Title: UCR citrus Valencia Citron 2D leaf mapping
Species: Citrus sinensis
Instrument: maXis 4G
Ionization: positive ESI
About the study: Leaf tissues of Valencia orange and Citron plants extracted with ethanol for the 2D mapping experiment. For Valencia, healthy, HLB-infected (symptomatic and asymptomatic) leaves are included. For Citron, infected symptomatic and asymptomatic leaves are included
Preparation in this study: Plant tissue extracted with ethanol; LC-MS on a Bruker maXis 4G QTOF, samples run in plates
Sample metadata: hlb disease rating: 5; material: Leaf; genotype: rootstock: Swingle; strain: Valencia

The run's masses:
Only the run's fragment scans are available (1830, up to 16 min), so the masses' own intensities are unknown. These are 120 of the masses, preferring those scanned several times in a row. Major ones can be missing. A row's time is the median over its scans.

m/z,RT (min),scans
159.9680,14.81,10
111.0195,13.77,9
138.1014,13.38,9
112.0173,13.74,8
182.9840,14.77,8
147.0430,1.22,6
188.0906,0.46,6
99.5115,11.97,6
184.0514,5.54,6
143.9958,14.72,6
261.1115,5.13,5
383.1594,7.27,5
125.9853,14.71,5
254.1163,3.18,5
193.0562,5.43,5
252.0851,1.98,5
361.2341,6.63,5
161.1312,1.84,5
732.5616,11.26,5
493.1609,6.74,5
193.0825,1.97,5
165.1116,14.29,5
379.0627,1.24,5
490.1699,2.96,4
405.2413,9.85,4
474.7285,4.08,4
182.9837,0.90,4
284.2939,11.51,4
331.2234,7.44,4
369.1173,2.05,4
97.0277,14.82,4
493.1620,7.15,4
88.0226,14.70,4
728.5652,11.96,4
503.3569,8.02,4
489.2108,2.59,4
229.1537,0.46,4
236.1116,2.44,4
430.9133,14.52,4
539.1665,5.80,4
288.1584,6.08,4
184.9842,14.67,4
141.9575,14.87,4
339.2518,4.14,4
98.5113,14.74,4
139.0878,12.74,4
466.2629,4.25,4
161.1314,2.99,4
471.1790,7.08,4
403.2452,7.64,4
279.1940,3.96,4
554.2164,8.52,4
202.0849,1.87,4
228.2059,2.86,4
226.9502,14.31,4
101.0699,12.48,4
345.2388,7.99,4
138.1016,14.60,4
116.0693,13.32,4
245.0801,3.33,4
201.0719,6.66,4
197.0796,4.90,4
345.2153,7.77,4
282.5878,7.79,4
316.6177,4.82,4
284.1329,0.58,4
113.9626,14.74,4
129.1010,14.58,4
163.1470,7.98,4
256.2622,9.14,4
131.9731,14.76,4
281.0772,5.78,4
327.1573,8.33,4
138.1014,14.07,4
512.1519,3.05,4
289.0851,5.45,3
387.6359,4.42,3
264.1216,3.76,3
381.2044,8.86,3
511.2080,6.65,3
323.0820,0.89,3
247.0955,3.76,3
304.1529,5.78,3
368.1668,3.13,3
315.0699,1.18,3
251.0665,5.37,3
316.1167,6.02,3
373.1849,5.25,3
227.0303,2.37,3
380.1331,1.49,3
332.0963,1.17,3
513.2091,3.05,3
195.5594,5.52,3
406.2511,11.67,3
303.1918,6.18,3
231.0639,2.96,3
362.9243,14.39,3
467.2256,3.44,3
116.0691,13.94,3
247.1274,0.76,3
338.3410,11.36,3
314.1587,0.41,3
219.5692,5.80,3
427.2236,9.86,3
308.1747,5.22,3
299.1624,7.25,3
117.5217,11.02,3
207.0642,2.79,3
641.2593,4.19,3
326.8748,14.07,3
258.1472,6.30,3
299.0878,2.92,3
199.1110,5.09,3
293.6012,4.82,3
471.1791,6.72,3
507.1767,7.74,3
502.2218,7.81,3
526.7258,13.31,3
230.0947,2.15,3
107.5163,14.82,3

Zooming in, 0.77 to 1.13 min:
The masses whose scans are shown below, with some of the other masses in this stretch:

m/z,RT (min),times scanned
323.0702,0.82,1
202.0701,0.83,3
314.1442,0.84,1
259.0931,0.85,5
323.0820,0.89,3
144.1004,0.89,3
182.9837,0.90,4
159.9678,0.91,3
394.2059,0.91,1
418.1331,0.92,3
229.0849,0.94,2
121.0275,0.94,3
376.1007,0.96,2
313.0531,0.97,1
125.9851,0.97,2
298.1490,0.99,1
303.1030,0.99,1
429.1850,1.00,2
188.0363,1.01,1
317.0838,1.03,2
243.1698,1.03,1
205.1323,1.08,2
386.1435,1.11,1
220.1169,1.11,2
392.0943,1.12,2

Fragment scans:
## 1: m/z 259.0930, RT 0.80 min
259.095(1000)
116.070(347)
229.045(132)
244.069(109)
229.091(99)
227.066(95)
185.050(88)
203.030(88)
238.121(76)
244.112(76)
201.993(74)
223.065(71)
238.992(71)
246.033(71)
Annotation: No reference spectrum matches. No formula scored well. Mass differences fit CH4O to 227.066, C4H8 to 203.030. Low-mass fragments fit 116.070 C5H10NO2+.

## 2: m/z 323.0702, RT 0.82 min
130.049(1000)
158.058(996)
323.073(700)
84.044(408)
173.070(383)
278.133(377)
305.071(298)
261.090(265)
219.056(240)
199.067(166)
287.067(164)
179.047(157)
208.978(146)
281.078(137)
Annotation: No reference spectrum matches. No formula scored well. Low-mass fragments fit 84.044 C4H6NO+.

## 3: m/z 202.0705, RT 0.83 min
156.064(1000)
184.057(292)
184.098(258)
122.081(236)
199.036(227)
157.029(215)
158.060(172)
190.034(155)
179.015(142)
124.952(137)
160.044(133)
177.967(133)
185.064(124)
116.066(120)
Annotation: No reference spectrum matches. Candidate ion formulas, none certain: C8H12NO5+ 0.77. Top candidate: [M+H]+ of C8H11NO5. Mass differences fit CH2O2 to 156.064. Low-mass fragments fit 122.081 C4H12NO3+.

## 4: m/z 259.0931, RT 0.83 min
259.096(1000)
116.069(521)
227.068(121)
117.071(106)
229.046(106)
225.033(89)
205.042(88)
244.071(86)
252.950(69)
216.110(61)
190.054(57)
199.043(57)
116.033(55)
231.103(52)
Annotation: The ion is C15H15O4+. This scan alone may not settle the call.

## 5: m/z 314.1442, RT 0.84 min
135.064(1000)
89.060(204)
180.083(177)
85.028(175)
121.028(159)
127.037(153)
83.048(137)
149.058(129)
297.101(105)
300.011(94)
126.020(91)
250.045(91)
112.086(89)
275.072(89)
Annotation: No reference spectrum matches. No formula scored well. Low-mass fragments fit 89.060 C4H9O2+.

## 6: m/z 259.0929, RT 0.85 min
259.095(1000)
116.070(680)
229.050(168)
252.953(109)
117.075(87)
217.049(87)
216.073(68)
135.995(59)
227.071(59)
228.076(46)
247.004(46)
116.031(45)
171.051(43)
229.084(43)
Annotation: The ion is C15H15O4+. This scan alone may not settle the call.

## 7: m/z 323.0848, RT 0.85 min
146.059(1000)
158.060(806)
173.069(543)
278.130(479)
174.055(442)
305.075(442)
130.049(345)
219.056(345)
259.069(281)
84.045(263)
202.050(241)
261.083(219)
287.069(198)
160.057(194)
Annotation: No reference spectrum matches. No formula scored well. Mass differences fit H2O to 305.075, CH2O2 + H2O to 259.069. Low-mass fragments fit 130.049 C5H8NO3+, 84.045 C4H6NO+.

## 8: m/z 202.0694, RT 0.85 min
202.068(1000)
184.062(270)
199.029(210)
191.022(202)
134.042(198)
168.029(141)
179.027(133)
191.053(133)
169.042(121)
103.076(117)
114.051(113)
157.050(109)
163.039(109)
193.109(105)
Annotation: The ion is C8H12NO5+. This scan alone may not settle the call.

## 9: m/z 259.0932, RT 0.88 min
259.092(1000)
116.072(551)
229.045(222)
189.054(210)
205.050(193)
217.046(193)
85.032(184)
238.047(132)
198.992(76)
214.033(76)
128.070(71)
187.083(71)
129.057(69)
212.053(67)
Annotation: The ion is C15H15O4+. This scan alone may not settle the call.

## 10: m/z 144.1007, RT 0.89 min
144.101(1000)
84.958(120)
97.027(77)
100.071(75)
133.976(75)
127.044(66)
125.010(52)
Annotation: Best ion formula, uncertain: C7H14NO2+. This scan alone may not settle the call.

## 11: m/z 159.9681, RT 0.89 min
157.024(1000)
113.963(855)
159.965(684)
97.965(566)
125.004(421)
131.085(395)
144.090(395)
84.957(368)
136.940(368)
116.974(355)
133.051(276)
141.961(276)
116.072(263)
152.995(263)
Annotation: Reads as inorganic or metal-containing ion. This scan alone may not settle the call. Confidence 0.78.

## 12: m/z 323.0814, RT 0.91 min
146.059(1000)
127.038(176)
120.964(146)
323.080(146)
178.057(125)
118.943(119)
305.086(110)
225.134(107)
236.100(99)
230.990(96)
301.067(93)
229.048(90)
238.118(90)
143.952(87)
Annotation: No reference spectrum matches. No formula scored well.

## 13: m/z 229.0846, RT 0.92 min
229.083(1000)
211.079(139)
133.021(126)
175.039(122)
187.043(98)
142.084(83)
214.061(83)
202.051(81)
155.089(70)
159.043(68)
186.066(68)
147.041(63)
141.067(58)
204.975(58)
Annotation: Best ion formula, uncertain: C14H13O3+.

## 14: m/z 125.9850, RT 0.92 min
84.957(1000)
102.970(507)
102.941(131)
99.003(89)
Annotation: Probably not a sample metabolite as such: calcium adduct ion, CaC3H4NO2+. This scan alone may not settle the call. Confidence 0.86.

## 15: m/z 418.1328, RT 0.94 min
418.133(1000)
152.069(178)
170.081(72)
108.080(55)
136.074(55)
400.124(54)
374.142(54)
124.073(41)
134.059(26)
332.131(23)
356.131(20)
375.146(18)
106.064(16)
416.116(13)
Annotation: Likely Cc1ncc(COC2OC(COC(=O)CC(=O)O)C(O)C(O)C2O)c(CO)c1O or a close isomer (C17H23NO11, [M+H]+). Confidence 0.72. Likely class: Pyridines and derivatives.
Annotated peaks:
106.064 C7H8N+
108.080 C7H10N+
134.059 C8H8NO+
136.074 C8H10NO+
152.069 C8H10NO2+
170.081 C8H12NO3+
332.131 C14H22NO8+
356.131 C16H22NO8+
374.142 C16H24NO9+
400.124 C17H22NO10+
418.133 C17H24NO11+ (precursor)

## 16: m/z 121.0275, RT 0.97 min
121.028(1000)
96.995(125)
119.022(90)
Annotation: Best ion formula, uncertain: C7H5O2+. May be an in-source fragment.

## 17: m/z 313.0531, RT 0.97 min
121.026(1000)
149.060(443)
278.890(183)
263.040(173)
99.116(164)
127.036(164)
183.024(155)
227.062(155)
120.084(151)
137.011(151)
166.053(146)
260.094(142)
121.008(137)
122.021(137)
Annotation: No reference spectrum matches. No formula scored well. Low-mass fragments fit 99.116 C7H15+.

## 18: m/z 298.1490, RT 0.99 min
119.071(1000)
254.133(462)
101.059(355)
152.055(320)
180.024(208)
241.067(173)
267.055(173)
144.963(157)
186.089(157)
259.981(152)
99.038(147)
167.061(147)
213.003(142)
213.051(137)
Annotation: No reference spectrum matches. Candidate ion formulas, none certain: C11H24NO8+ 0.11.

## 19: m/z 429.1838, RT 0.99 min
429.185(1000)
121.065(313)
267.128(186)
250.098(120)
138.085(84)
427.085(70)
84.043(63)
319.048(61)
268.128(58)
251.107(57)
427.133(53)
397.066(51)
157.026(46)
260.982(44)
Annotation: The ion is C19H29N2O9+. This scan alone may not settle the call.

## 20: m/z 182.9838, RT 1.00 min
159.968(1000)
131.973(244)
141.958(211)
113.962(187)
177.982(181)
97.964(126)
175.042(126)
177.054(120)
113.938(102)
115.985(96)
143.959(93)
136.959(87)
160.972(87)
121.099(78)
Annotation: Reads as inorganic or metal-containing ion. Confidence 0.80.

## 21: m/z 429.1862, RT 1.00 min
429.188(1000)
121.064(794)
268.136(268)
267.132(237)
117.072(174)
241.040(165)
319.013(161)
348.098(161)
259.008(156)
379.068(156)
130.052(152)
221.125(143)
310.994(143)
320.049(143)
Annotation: Ion C19H29N2O9+, likely [M+H]+ of C19H28N2O9; structure open. This scan alone may not settle the call. Confidence 0.70.
Ranked candidates for C19H28N2O9 [M+H]+:
NC(CCC(=O)NCCc1ccc(OC2OC(CO)C(O)C(O)C2O)cc1)C(=O)O (in silico): 11%
not listed: 89%
Annotated peaks:
121.064 C8H9O+
259.008 C9H7O9+
267.132 C13H19N2O4+
268.136 C10H22NO7+
429.188 C19H29N2O9+ (precursor)

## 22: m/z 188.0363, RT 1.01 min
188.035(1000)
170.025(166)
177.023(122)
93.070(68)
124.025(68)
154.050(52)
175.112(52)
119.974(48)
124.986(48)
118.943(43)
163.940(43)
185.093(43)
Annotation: Ion C7H10NO3S+, likely [M+H]+ of C7H9NO3S; structure open.

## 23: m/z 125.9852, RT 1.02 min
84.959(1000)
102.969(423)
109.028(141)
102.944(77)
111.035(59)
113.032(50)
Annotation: Reads as inorganic or metal-containing ion. Confidence 0.80.

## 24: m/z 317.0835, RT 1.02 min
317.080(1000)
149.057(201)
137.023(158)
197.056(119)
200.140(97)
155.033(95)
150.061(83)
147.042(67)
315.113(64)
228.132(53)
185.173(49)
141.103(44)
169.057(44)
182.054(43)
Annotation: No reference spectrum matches. No formula scored well. Mass differences fit C6H10O5 to 155.033, C6H12O6 to 137.023.

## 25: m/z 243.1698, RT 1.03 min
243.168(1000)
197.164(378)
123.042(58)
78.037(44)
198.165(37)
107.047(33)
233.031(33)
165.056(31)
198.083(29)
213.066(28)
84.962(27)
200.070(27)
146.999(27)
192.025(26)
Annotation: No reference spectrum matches. Candidate ion formulas, none certain: C12H23N2O3+ 0.44. Mass differences fit CH2O2 to 197.164.

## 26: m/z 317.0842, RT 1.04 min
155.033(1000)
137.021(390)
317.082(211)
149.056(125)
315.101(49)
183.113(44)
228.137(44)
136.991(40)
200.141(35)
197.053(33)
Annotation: Best ion formula, uncertain: C13H17O9+. This ion alone may not settle the call. Confidence 0.61.
Annotated peaks:
137.021 C7H5O3+
155.033 C7H7O4+
317.082 C13H17O9+ (precursor)

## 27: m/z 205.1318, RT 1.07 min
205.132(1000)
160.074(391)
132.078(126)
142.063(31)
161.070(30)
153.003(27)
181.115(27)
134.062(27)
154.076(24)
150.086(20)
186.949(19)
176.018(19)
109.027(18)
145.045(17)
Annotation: Ion C12H17N2O+, likely [M+H]+ of C12H16N2O; structure open. Confidence 0.90. Likely class: Indoles and derivatives.
Ranked candidates for C12H16N2O [M+H]+:
Psilocin, CN(C)CCc1c[nH]c2cccc(O)c12: 18%
Bufotenine, CN(C)CCc1c[nH]c2ccc(O)cc12: 9%
not listed: 73%
Annotated peaks:
142.063 C10H8N+
160.074 C10H10NO+
161.070 C9H9N2O+
205.132 C12H17N2O+ (precursor)

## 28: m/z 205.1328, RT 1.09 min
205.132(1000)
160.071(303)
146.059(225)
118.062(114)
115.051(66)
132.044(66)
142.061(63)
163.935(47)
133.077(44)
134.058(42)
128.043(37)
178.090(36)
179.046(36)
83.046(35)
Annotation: Best ion formula, uncertain: C12H17N2O+.

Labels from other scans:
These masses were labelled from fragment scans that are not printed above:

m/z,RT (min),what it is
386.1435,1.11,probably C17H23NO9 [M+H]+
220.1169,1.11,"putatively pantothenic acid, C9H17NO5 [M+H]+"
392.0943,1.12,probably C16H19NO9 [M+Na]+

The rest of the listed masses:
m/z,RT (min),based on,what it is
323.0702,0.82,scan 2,unassigned
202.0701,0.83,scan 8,probably C8H12NO5+
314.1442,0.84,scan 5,unassigned
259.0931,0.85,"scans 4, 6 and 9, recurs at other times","probably C15H15O4+ (perhaps background, or a peak's tail)"
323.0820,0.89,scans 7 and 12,unassigned
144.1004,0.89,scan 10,tentatively C7H14NO2+
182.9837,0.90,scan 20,probably an inorganic or metal-containing ion
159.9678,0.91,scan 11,probably an inorganic or metal-containing ion
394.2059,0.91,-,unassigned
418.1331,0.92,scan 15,"likely Cc1ncc(COC2OC(COC(=O)CC(=O)O)C(O)C(O)C2O)c(CO)c1O or an isomer, C17H23NO11 [M+H]+"
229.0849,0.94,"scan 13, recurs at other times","tentatively C14H13O3+ (perhaps background, or a peak's tail)"
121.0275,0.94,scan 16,tentatively C7H5O2+
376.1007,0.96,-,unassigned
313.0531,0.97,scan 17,unassigned
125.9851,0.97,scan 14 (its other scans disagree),probably a calcium adduct ion
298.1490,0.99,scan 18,unassigned
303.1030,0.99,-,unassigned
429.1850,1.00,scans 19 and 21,probably C19H28N2O9 [M+H]+
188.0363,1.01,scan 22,probably C7H9NO3S [M+H]+
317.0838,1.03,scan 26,tentatively C13H17O9+
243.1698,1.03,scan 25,unassigned
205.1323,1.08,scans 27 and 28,probably C12H16N2O [M+H]+